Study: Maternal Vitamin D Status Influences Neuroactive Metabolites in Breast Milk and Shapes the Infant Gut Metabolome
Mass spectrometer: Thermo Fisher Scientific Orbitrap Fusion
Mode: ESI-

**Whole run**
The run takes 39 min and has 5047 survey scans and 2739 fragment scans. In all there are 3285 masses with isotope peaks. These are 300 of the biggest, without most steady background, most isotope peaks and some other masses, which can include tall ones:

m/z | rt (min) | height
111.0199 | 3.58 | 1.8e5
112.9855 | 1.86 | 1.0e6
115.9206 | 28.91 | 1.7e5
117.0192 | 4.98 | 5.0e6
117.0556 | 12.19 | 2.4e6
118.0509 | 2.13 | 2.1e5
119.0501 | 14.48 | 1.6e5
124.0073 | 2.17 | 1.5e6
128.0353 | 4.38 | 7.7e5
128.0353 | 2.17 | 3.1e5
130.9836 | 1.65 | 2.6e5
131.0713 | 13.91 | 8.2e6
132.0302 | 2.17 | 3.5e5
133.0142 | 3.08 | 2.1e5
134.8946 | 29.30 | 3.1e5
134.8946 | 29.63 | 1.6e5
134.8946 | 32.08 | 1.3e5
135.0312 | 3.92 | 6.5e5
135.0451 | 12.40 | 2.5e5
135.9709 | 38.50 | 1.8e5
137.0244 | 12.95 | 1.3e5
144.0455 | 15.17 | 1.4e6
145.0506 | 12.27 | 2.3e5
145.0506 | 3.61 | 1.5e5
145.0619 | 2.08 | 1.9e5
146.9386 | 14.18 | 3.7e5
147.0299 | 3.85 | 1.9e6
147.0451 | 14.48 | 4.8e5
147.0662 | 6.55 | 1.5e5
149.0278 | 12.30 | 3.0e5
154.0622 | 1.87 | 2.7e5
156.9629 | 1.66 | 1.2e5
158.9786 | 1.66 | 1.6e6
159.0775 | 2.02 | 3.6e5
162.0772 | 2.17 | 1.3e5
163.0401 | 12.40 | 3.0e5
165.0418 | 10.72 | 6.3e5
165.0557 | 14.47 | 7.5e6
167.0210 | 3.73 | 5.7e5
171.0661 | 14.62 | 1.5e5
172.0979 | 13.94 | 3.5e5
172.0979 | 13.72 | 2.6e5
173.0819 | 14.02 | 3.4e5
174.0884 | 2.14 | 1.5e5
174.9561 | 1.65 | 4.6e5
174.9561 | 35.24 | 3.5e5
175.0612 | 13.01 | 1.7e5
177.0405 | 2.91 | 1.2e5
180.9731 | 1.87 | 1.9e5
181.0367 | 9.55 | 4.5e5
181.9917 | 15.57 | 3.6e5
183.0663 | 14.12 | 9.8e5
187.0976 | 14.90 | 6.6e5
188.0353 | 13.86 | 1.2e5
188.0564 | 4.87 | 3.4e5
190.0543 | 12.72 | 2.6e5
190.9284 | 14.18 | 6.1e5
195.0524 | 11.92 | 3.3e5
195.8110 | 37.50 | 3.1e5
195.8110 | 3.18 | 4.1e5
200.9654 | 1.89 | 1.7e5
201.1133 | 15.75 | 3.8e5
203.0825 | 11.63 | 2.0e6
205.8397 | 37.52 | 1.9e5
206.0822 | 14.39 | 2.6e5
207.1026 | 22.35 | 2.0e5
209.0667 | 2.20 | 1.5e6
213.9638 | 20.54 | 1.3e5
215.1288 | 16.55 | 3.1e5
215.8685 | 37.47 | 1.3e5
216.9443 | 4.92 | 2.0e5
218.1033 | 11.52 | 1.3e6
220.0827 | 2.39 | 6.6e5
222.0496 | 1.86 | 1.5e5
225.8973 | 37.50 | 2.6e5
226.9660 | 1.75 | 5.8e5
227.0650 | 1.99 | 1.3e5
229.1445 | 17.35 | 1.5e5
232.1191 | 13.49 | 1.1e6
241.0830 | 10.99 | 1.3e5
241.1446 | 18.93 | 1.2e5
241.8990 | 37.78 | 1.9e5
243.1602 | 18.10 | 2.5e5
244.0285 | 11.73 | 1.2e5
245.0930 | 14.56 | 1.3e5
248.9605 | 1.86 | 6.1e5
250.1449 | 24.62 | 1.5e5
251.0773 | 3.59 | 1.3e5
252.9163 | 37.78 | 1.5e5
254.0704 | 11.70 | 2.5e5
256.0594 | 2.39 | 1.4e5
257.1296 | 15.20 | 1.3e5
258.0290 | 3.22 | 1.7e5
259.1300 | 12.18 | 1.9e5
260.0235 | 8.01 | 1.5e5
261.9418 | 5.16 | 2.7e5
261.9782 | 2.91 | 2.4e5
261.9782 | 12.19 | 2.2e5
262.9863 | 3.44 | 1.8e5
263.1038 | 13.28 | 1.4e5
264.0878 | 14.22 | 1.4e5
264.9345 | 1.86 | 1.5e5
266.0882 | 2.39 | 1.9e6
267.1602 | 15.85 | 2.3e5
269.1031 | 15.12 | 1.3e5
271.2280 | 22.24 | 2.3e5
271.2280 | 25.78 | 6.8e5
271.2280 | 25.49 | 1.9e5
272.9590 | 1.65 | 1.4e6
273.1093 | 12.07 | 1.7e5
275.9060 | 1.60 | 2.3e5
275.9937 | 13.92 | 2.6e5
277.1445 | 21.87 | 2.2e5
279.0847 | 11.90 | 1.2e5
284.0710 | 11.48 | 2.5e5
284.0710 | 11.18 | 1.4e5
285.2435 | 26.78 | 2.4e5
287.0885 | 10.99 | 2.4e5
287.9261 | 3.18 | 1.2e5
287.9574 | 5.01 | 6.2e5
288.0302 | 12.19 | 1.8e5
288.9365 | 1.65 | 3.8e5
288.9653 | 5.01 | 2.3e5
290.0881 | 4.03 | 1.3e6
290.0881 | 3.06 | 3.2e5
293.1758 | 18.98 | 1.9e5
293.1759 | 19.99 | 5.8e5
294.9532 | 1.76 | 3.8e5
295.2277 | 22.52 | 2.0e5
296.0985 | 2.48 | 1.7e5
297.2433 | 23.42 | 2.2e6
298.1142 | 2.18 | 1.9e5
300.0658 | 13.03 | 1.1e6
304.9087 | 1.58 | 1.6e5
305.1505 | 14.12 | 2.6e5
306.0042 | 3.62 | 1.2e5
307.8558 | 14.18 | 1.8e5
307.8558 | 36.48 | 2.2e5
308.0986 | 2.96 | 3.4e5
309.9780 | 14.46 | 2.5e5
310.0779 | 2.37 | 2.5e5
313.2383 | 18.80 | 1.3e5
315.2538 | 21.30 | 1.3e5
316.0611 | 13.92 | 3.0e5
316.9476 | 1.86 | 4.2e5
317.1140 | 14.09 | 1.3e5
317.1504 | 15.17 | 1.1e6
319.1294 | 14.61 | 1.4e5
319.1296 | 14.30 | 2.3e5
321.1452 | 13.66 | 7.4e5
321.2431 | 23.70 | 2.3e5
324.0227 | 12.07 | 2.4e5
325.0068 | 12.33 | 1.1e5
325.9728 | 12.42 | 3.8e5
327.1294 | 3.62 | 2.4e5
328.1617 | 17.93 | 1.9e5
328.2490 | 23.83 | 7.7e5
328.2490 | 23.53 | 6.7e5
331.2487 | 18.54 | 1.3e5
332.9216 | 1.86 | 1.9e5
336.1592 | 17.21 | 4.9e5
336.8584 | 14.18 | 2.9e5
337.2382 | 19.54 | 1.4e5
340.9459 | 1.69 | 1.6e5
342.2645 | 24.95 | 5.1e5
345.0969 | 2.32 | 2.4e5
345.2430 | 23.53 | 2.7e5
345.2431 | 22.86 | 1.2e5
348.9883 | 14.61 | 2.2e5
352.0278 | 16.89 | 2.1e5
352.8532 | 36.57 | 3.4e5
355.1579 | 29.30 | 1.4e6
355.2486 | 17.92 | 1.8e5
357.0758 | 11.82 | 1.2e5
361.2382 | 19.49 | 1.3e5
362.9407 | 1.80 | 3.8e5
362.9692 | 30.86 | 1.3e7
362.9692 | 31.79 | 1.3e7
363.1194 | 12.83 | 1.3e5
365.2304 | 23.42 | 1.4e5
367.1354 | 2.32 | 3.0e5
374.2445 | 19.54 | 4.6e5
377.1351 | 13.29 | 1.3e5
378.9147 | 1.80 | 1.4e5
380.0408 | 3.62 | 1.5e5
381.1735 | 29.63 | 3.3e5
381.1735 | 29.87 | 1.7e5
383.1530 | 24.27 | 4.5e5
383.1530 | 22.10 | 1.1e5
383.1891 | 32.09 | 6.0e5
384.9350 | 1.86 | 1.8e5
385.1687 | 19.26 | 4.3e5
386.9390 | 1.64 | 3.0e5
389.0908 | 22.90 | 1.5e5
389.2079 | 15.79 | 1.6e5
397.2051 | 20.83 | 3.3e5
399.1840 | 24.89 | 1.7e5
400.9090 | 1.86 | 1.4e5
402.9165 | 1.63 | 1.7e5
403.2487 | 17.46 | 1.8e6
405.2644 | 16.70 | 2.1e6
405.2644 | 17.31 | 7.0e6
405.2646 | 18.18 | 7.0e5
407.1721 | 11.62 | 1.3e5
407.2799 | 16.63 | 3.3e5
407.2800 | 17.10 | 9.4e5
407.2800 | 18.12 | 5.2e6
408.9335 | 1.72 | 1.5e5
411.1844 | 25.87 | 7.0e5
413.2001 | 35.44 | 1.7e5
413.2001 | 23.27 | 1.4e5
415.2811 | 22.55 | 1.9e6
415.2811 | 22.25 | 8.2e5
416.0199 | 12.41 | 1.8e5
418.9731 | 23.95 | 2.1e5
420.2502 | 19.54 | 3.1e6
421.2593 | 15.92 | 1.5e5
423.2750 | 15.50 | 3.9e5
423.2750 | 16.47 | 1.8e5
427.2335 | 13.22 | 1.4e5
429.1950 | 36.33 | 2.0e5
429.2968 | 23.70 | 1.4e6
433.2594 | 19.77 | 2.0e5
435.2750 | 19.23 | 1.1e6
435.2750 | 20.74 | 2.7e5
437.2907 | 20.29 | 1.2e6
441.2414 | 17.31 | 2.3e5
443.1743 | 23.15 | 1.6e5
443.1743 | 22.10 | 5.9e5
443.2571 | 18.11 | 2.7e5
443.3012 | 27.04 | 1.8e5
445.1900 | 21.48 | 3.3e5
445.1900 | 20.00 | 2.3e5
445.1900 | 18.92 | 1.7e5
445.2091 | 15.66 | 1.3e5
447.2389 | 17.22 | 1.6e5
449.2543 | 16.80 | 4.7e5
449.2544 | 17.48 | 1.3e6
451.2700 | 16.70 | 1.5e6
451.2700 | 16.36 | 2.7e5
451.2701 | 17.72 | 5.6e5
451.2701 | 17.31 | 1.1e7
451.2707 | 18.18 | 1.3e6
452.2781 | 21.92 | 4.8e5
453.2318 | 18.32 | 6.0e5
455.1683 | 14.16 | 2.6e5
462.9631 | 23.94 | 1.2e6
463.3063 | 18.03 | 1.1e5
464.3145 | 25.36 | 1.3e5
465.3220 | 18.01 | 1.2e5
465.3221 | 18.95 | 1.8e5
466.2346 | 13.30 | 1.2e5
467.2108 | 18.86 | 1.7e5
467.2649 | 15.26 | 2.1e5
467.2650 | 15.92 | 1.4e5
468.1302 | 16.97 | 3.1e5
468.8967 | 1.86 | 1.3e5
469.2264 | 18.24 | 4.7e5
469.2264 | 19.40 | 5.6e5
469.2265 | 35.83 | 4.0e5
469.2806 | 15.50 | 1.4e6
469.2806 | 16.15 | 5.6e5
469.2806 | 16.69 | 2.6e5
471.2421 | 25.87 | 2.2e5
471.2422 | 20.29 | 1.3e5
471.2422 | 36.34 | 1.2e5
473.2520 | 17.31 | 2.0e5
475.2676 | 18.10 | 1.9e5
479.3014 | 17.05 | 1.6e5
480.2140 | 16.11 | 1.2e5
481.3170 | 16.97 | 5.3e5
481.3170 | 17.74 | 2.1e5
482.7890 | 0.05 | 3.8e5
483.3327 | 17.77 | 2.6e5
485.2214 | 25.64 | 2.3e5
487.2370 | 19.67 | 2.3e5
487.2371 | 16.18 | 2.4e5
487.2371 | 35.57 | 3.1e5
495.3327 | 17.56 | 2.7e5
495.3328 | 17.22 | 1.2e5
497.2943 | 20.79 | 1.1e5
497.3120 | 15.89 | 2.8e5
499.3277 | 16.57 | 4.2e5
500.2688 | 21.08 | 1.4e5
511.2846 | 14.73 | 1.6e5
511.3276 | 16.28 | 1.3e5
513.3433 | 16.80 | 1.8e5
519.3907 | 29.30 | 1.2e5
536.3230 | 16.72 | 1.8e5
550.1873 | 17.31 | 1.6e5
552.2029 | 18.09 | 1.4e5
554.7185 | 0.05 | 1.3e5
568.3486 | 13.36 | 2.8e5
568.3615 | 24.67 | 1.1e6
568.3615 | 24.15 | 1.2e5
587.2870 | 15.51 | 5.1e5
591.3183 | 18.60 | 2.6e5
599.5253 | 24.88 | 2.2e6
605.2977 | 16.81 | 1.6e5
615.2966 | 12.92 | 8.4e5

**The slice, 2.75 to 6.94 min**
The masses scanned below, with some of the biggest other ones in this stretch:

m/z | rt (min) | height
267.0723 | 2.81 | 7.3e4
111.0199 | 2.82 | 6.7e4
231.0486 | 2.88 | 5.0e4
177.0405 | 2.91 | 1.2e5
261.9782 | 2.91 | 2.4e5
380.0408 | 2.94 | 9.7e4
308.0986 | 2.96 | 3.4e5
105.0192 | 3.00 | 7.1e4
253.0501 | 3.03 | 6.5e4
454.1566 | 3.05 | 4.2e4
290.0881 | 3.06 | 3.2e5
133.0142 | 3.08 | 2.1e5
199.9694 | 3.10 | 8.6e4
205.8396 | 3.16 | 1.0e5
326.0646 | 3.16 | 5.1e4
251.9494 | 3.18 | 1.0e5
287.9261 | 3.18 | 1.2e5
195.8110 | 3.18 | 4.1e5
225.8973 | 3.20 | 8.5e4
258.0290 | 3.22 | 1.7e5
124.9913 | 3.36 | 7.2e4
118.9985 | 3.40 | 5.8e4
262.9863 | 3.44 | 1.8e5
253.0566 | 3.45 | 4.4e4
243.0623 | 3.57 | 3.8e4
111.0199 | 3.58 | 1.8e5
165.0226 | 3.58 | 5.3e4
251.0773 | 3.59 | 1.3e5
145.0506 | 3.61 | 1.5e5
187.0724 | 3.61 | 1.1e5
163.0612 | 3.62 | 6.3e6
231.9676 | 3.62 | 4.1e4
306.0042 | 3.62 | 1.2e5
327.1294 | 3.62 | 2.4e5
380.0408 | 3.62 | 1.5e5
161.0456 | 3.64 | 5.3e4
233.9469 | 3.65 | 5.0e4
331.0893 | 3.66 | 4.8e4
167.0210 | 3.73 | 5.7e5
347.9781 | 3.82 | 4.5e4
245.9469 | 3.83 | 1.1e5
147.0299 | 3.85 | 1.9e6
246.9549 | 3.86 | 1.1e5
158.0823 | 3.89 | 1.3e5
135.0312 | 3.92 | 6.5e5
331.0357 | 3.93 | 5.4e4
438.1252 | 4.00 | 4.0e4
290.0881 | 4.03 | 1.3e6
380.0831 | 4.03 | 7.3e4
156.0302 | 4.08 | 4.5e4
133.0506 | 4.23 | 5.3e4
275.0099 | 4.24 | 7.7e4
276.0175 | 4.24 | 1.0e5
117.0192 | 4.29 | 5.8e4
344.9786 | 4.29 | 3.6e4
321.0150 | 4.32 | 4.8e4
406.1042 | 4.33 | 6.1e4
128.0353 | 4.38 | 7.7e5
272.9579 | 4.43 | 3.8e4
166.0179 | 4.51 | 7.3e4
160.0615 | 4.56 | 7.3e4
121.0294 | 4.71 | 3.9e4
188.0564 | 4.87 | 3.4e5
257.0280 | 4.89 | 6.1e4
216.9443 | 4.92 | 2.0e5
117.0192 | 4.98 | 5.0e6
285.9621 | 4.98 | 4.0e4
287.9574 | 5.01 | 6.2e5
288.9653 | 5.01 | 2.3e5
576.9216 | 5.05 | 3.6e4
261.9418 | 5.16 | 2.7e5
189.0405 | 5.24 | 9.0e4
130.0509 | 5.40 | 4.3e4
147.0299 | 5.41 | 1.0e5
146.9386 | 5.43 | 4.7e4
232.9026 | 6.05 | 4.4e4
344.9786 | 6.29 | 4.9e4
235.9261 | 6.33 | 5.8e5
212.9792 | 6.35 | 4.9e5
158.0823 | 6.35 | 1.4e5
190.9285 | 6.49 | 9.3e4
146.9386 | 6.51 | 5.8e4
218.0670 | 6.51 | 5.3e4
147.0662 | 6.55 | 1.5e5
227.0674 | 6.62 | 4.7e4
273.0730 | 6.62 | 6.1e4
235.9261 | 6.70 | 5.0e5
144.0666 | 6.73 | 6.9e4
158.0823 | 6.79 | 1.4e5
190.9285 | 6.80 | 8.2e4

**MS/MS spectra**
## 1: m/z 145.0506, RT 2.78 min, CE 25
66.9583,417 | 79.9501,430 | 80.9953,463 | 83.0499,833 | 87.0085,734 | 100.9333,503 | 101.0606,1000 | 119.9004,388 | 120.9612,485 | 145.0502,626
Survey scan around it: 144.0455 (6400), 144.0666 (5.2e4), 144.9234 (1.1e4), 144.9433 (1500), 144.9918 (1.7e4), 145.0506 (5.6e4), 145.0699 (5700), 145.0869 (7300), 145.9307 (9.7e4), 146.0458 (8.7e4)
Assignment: Composition C6H9O4-; not identified further.

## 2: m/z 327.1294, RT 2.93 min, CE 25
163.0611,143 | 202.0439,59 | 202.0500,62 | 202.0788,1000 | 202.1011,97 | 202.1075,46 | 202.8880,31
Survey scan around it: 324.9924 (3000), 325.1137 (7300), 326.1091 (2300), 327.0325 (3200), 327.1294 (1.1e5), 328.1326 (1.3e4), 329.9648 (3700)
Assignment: Composition C12H23O10-; not identified further. Much of the strong signal is not assigned to this ion.

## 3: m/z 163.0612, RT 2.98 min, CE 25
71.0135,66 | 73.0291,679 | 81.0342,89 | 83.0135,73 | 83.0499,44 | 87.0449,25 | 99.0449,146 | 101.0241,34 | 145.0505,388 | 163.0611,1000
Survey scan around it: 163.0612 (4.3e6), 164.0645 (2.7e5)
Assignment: Composition C6H11O5-; not identified further. Estimated probability 1.00.
Assigned peaks:
- 71.0135: C3H3O2- loss of C3H8O3
- 73.0291: C3H5O2- loss of C3H6O3
- 81.0342: C5H5O-
- 83.0135: C4H3O2-
- 83.0499: C5H7O- loss of CH4O4
- 99.0449: C5H7O2- loss of CH2O2 + H2O
- 101.0241: C4H5O3- loss of C2H6O2
- 145.0505: C6H9O4- loss of H2O
- 163.0611: precursor

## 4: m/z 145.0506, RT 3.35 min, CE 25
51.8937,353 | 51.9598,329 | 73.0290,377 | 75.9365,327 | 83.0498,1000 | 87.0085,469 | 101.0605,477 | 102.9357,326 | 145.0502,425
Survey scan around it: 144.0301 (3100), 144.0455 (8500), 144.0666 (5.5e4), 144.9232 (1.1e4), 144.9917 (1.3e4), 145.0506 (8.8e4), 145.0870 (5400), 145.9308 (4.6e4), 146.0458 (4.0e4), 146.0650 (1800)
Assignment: This mass peaks at the same time as that of scan 3, which has this ion among its fragments, so it may be a piece broken off in the ion source. Going by this scan only: Composition C6H9O4-; not identified further. Estimated probability 0.98.
Assigned peaks:
- 73.0290: C3H5O2- loss of C3H4O2
- 83.0498: C5H7O- loss of CH2O3
- 87.0085: C3H3O3- loss of C3H6O
- 101.0605: C5H9O2- loss of CO2
- 145.0502: precursor

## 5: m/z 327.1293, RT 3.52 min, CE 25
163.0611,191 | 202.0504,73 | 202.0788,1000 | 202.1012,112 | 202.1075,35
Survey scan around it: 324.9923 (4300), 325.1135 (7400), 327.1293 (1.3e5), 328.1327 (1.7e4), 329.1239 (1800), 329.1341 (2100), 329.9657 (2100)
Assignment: Composition C12H23O10-; not identified further. Much of the strong signal is not assigned to this ion.

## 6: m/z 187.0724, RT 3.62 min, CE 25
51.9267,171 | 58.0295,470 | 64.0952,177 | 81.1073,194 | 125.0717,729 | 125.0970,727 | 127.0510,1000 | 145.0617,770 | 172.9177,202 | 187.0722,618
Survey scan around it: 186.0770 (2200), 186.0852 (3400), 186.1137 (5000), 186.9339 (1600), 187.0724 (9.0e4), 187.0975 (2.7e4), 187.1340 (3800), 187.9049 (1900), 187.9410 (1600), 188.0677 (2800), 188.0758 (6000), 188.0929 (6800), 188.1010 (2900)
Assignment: Composition C7H11N2O4-; not identified further. Estimated probability 1.00.
Assigned peaks:
- 58.0295: C2H4NO-
- 125.0717: C6H9N2O- loss of CH2O3
- 127.0510: C5H7N2O2- loss of C2H4O2
- 145.0617: C5H9N2O3- loss of C2H2O
- 187.0722: precursor

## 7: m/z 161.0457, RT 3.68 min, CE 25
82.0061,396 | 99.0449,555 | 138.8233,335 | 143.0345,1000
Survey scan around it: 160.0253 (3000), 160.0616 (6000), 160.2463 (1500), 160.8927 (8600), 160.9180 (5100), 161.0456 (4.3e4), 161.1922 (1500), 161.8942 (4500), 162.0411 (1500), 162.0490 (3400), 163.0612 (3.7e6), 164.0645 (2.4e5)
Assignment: Composition C6H9O5-; not identified further. Estimated probability 1.00.
Assigned peaks:
- 82.0061: C4H2O2-•
- 99.0449: C5H7O2- loss of CH2O3
- 143.0345: C6H7O4- loss of H2O

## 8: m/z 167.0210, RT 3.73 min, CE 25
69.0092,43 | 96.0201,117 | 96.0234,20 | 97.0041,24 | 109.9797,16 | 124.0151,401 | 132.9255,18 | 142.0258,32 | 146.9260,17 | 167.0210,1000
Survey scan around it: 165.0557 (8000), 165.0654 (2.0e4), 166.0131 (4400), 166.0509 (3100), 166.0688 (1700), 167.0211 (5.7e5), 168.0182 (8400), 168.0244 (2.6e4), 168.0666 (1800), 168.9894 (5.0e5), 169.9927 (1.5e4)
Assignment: Uric acid, C5H4N4O3, [M-H]-, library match (level 2). SMILES O=c1[nH]c(=O)c2[nH]c(=O)[nH]c2[nH]1.
Assigned peaks:
- 69.0092: C2HN2O- loss of C3H2N2O2
- 96.0201: C3H2N3O- loss of C2HNO2
- 97.0041: C3HN2O2- loss of C2H2N2O
- 124.0151: C4H2N3O2- loss of HNCO
- 167.0210: precursor

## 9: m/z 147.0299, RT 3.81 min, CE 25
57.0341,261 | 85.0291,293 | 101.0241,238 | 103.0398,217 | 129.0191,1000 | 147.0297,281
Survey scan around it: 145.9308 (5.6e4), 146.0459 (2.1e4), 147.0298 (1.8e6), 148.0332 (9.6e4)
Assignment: Neutral formula C5H8O5 ([M-H]-); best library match 2-Hydroxyglutaric acid, SMILES O=C(O)CCC(O)C(=O)O. Ambiguous: 3-Hydroxyglutaric acid (O=C(O)CC(O)CC(=O)O) fits too. Class: Organic acids and derivatives / Hydroxy acids and derivatives.
Assigned peaks:
- 57.0341: C3H5O- loss of C2H2O4
- 85.0291: C4H5O2- loss of CH2O3
- 101.0241: C4H5O3- loss of CH2O2
- 103.0398: C4H7O3- loss of CO2
- 129.0191: C5H5O4- loss of H2O
- 147.0297: precursor

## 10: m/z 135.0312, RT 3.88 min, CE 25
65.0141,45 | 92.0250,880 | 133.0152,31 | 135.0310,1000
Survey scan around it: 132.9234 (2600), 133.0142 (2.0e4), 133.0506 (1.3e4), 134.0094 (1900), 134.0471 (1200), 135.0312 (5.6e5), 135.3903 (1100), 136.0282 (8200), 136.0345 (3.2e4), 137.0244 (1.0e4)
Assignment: Ion C5H3N4O-, likely [M-H]- of C5H4N4O; structure open. Estimated probability 1.00. Class: Imidazopyrimidines.
Structure candidates for C5H4N4O [M-H]-, most likely first:
- Hypoxanthine, Oc1ncnc2nc[nH]c12: 26%
- Allopurinol, Oc1ncnc2n[nH]cc12: 16%
- 2-Hydroxypurine, O=c1ncc2[nH]cnc2[nH]1: 5%
- none of these: 53%
Assigned peaks:
- 65.0141: C3HN2- loss of C2H2N2O
- 92.0250: C4H2N3- loss of HNCO
- 135.0310: precursor

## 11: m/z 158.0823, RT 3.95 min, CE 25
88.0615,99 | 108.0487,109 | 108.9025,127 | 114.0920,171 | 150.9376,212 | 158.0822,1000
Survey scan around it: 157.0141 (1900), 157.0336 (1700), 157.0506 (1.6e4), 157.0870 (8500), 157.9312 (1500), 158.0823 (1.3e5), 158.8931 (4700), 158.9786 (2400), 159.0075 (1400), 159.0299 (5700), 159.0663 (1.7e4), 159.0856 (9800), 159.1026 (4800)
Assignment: Ion C7H12NO3-, likely [M-H]- of C7H13NO3; structure open.

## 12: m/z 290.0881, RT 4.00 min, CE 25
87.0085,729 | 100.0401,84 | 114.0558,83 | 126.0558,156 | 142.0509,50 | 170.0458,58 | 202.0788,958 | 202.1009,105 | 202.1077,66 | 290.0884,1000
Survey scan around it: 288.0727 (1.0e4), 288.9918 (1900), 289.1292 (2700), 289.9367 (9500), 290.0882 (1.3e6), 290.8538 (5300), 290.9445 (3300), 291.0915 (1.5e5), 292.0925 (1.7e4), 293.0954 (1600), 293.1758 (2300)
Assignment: Best ion formula, uncertain: C11H16NO8-. The call may need more than this one scan.

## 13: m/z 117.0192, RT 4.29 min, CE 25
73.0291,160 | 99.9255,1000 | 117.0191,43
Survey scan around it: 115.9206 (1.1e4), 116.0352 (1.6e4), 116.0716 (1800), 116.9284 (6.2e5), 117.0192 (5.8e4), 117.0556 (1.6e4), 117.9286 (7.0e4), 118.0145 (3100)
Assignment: Ion C4H5O4-, likely [M-H]- of C4H6O4; structure open. The spectrum may be mixed.

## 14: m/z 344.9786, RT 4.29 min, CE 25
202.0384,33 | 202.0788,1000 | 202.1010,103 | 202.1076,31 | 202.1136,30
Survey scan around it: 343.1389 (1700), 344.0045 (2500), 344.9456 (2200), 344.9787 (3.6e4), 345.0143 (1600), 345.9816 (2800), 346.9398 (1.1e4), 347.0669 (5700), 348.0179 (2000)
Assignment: Tentative formulas, best first: C16H11BrClN2-, score 0.20.

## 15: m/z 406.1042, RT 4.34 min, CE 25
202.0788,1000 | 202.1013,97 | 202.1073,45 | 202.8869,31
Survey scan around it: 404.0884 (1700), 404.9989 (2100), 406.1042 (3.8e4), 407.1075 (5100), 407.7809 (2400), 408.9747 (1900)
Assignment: Level 4: C16H19F3N3O4S-.

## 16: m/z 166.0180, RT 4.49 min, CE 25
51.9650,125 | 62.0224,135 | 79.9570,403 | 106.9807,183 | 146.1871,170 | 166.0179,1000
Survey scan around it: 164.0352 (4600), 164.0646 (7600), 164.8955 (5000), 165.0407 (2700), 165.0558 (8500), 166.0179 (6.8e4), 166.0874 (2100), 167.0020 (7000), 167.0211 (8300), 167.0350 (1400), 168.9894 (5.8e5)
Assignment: Ion C4H8NO4S-, likely [M-H]- of C4H9NO4S; structure open. Estimated probability 0.85.
Structure candidates for C4H9NO4S [M-H]-, most likely first:
- N-Acetyltaurine, CC(=O)NCCS(=O)(=O)O: 42%
- none of these: 58%
Assigned peaks:
- 106.9807: C2H3O3S- loss of C2H5NO
- 166.0179: precursor

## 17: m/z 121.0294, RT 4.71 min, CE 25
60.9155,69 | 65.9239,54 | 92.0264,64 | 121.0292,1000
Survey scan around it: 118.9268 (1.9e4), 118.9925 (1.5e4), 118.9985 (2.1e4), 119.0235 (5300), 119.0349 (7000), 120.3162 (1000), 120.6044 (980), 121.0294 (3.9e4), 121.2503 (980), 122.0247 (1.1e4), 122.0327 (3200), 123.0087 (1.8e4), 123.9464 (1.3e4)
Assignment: Ion C7H5O2-, likely [M-H]- of C7H6O2; structure open.

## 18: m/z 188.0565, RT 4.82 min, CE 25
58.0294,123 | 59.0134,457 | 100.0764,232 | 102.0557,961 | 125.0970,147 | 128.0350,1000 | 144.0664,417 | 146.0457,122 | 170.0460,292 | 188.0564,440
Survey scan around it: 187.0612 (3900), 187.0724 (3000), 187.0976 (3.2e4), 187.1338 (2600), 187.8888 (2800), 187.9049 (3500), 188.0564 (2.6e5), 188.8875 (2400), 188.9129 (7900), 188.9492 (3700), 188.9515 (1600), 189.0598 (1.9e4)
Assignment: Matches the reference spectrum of N-acetyl-dl-glutamic acid. Formula C7H11NO5, ion [M-H]-, structure CC(O)=NC(CCC(=O)O)C(=O)O. Belongs to Organic acids and derivatives / Carboxylic acids and derivatives.
Assigned peaks:
- 58.0294: C2H4NO-
- 59.0134: C2H3O2- acetate or sugar cross-ring ion
- 100.0764: C5H10NO- loss of C2O4
- 102.0557: C4H8NO2- loss of C3H2O3
- 128.0350: C5H6NO3- (piece *CC(N=C(C)O)C(=O)O)
- 144.0664: C6H10NO3- loss of CO2
- 146.0457: C5H8NO4- loss of C2H2O
- 170.0460: C7H8NO4- loss of H2O
- 188.0564: precursor

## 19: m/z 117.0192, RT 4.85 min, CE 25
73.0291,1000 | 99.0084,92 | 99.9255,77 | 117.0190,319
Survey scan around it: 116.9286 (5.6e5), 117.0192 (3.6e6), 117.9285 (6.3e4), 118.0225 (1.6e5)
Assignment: Ion C4H5O4-, likely [M-H]- of C4H6O4; structure open. Estimated probability 0.97.
Structure candidates for C4H6O4 [M-H]-, most likely first:
- Succinic acid, O=C(O)CCC(=O)O: 37%
- none of these: 63%
Assigned peaks:
- 73.0291: C3H5O2- loss of CO2
- 99.0084: C4H3O3- loss of H2O
- 117.0190: precursor

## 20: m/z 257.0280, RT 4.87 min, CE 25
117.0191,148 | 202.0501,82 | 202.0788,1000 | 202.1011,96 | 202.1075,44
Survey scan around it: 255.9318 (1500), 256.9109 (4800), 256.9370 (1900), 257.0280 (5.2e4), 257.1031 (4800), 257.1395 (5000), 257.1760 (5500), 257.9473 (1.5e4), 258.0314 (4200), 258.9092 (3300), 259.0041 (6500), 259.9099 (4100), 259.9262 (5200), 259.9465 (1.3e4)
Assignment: Best ion formula, uncertain: C8H10NaO8-. This ion alone may not settle the call. Much of the strong signal is not assigned to this ion.

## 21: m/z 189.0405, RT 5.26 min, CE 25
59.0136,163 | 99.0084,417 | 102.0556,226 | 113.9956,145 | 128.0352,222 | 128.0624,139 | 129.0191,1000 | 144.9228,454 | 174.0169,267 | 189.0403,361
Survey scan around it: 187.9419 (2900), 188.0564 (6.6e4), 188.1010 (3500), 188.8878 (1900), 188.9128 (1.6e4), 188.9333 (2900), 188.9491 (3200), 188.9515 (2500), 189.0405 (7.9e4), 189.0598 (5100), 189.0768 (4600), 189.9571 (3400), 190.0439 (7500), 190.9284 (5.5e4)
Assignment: Composition C7H9O6-; not identified further. Estimated probability 0.99.
Assigned peaks:
- 59.0136: C2H3O2-
- 99.0084: C4H3O3- loss of C3H6O3
- 113.9956: C4H2O4-•
- 129.0191: C5H5O4- loss of C2H4O2
- 174.0169: C6H6O6-•
- 189.0403: precursor

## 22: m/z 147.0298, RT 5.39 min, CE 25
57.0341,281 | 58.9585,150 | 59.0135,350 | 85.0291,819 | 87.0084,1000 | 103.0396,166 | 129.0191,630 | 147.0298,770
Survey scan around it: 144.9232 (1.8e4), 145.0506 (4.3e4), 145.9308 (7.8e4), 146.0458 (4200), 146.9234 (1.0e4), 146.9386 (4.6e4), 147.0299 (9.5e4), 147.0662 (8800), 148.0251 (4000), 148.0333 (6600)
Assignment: Composition C5H7O5-; not identified further. Estimated probability 1.00.
Assigned peaks:
- 57.0341: C3H5O- loss of C2H2O4
- 59.0135: C2H3O2- loss of C3H4O3
- 85.0291: C4H5O2- loss of CH2O3
- 87.0084: C3H3O3- loss of C2H4O2
- 103.0396: C4H7O3- loss of CO2
- 129.0191: C5H5O4- loss of H2O
- 147.0298: precursor

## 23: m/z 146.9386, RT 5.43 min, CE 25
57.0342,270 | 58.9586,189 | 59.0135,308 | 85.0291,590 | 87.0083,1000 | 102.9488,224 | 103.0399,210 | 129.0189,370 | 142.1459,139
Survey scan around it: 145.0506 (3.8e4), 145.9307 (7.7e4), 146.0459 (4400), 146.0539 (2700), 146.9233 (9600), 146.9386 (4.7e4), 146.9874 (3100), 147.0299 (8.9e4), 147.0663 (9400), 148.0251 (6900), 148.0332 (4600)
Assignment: Not annotated. The spectrum may be mixed.

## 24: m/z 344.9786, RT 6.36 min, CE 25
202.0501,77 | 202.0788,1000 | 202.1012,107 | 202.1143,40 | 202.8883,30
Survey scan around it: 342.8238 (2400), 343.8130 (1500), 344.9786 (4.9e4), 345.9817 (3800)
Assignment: Tentative formulas, best first: C16H11BrClN2-, score 0.13.

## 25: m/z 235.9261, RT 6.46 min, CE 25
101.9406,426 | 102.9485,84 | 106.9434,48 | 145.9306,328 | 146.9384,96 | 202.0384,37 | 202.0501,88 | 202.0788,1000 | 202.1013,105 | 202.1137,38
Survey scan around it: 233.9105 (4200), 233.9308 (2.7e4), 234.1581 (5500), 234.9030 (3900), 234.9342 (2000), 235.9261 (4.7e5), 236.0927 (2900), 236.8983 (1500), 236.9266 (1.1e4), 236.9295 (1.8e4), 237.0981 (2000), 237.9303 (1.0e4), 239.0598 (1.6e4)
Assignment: Likely inorganic or metal-containing ion. Estimated probability 0.80.

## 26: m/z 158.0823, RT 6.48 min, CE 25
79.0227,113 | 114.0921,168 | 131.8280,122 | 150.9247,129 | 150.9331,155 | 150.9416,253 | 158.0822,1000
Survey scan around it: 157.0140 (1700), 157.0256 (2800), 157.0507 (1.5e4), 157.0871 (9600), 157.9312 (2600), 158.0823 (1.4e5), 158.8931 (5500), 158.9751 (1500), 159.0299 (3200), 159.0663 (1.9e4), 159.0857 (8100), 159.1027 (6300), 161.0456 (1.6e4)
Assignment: Ion C7H12NO3-, likely [M-H]- of C7H13NO3; structure open.

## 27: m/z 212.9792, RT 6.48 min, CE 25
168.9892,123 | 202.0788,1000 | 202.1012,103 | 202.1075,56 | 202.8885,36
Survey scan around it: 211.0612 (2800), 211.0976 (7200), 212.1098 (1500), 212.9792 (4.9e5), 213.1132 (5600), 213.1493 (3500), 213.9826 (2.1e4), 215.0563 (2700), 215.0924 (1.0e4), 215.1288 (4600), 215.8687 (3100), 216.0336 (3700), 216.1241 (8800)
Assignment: Composition C4F7O2-; not identified further. Much of the strong signal is not assigned to this ion.

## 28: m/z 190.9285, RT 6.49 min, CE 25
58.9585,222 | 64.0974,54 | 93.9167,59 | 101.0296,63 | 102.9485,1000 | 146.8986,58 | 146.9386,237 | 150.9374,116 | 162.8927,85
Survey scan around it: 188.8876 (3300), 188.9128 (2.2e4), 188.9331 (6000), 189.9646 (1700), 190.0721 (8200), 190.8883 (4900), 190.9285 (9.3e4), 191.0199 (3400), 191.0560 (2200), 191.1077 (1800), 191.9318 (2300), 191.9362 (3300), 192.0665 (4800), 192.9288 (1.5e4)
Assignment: Likely inorganic or metal-containing ion. Estimated probability 0.80.

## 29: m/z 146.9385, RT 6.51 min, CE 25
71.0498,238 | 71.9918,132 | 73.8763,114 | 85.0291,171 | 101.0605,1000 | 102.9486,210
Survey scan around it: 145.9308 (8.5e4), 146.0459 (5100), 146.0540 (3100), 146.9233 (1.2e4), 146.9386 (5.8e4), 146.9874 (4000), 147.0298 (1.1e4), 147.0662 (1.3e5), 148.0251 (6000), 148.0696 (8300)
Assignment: Unknown. The spectrum may be mixed.

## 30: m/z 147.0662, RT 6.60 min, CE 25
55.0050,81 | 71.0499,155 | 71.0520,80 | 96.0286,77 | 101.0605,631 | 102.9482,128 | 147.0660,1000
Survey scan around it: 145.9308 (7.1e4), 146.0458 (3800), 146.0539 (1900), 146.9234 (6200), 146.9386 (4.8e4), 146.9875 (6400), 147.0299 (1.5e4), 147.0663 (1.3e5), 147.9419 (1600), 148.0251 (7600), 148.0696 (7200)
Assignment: Composition C6H11O4-; not identified further. Estimated probability 1.00.
Assigned peaks:
- 71.0499: C4H7O- loss of C2H4O3
- 101.0605: C5H9O2- loss of CH2O2
- 147.0660: precursor

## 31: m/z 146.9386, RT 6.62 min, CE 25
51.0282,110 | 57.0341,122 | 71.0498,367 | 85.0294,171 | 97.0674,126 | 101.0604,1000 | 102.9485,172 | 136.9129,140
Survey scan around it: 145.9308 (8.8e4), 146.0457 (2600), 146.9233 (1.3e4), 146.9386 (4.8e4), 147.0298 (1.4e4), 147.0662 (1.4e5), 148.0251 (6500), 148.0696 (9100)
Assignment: Unknown. The spectrum may be mixed.

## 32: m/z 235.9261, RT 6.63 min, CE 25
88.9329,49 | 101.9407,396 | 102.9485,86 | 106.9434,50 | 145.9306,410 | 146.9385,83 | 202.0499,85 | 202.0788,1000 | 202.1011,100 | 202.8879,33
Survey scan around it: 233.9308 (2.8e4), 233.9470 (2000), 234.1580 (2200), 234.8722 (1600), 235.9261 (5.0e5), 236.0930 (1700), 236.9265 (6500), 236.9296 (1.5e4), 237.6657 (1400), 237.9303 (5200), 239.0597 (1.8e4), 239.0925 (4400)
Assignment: Likely inorganic or metal-containing ion. Estimated probability 0.80.

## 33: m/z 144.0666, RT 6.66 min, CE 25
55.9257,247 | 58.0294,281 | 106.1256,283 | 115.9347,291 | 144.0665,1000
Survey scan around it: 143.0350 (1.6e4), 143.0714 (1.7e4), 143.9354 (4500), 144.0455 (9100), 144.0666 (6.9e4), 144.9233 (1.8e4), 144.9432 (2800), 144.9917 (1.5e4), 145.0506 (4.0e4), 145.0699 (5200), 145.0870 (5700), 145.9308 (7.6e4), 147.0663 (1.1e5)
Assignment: Ion C6H10NO3-, likely [M-H]- of C6H11NO3; structure open.

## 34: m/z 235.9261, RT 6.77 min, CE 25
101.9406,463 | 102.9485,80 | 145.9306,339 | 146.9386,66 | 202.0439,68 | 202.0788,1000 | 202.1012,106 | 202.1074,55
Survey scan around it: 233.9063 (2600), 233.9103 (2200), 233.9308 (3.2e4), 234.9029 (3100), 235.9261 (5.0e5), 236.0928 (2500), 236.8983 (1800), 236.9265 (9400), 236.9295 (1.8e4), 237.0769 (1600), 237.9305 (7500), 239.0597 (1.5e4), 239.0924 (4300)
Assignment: Likely inorganic or metal-containing ion. Estimated probability 0.80.

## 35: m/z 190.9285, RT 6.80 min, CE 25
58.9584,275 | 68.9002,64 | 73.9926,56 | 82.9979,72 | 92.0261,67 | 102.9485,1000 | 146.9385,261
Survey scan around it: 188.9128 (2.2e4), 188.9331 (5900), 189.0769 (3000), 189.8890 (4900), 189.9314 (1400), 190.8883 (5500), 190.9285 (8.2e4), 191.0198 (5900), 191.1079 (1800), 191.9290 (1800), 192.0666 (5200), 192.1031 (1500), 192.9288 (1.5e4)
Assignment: Likely inorganic or metal-containing ion. Estimated probability 0.80.

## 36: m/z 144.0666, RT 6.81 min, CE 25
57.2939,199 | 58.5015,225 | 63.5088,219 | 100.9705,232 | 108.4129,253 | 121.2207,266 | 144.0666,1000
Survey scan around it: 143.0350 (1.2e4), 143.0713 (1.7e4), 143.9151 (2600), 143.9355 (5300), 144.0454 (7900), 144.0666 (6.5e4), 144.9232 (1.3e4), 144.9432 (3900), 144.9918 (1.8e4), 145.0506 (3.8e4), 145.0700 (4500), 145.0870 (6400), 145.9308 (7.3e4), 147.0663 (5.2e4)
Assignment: Composition C6H10NO3-; not identified further. A better scan would help confirm this.

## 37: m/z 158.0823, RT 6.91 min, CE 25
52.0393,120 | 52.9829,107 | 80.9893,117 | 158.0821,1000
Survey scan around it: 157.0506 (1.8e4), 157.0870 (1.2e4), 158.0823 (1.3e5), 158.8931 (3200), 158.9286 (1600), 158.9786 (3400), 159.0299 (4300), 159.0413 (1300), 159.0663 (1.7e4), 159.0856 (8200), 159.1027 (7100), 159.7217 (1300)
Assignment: Best ion formula, uncertain: C7H12NO3-.

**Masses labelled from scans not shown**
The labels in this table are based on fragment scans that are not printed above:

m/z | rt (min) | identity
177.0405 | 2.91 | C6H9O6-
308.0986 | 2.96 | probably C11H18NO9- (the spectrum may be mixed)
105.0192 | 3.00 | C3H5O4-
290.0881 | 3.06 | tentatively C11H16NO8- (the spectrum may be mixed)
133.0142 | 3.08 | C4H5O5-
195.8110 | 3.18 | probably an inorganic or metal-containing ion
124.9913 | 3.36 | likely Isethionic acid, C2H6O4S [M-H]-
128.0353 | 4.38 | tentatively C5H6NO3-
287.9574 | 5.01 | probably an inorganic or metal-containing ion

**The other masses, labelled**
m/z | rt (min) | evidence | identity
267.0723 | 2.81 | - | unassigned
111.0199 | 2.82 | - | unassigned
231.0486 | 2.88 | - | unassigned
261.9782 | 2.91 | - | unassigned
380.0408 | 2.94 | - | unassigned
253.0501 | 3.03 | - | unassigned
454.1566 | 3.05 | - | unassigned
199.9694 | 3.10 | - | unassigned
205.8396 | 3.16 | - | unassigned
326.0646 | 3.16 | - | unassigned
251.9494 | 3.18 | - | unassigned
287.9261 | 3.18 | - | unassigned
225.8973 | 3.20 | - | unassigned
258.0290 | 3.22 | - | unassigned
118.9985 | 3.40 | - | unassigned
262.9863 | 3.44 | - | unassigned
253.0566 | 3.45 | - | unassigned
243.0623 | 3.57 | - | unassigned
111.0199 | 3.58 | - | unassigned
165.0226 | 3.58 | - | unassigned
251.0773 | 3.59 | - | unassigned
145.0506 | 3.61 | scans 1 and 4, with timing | C6H9O4-, probably an in-source fragment of the molecule that gives 163.0612 (C6H11O5-)
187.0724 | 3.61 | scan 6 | C7H11N2O4-
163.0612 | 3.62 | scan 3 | C6H11O5-
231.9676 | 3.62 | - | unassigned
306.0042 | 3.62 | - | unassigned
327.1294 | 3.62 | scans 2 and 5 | probably C12H23O10- (the spectrum may be mixed)
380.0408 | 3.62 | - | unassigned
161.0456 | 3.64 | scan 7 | C6H9O5-
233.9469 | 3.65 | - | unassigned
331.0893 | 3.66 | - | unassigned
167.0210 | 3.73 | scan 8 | putatively Uric acid, C5H4N4O3 [M-H]-
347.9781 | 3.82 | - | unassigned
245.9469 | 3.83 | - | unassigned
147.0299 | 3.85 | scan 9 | putatively 2-Hydroxyglutaric acid or an isomer, C5H8O5 [M-H]-
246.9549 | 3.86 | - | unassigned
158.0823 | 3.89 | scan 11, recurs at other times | probably C7H13NO3 [M-H]- (perhaps background, or a peak's tail)
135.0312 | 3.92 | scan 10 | probably C5H4N4O [M-H]-
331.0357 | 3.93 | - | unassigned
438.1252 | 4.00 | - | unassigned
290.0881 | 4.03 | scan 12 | tentatively C11H16NO8-
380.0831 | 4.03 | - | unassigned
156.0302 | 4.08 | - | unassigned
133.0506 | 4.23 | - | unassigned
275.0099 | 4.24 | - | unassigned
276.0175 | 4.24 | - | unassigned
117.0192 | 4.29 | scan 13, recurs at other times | probably C4H6O4 [M-H]- (the spectrum may be mixed) (perhaps background, or a peak's tail)
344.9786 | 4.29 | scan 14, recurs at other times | unassigned (perhaps background, or a peak's tail)
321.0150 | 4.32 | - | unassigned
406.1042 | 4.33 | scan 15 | C16H19F3N3O4S-
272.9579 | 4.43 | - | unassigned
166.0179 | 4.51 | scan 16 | probably C4H9NO4S [M-H]-
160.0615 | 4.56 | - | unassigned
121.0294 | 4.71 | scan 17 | probably C7H6O2 [M-H]-
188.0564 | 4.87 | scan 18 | putatively N-acetyl-dl-glutamic acid, C7H11NO5 [M-H]-
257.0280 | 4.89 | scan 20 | tentatively C8H10NaO8- (the spectrum may be mixed)
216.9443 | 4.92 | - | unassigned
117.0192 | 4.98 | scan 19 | probably C4H6O4 [M-H]-
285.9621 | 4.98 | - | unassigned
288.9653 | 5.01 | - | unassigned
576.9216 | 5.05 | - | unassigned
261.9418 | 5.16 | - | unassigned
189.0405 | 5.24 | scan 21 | C7H9O6-
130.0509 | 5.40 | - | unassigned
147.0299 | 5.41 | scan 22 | C5H7O5-
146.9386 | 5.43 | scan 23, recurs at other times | unassigned (perhaps background, or a peak's tail)
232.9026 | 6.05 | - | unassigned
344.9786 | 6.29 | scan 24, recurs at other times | unassigned (perhaps background, or a peak's tail)
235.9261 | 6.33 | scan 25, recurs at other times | probably an inorganic or metal-containing ion (perhaps background, or a peak's tail)
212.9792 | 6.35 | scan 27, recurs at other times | probably C4F7O2- (the spectrum may be mixed) (perhaps background, or a peak's tail)
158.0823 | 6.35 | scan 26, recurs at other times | probably C7H13NO3 [M-H]- (perhaps background, or a peak's tail)
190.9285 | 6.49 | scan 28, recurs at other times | probably an inorganic or metal-containing ion (perhaps background, or a peak's tail)
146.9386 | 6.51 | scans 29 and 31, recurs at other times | unassigned (perhaps background, or a peak's tail)
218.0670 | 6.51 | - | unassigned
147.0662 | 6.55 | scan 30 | C6H11O4-
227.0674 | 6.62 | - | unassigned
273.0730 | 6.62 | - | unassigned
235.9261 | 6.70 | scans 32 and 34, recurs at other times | probably an inorganic or metal-containing ion (perhaps background, or a peak's tail)
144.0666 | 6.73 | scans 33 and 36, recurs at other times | probably C6H11NO3 [M-H]- (perhaps background, or a peak's tail)
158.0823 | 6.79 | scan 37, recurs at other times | tentatively C7H12NO3- (perhaps background, or a peak's tail)
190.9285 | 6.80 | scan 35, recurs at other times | probably an inorganic or metal-containing ion (perhaps background, or a peak's tail)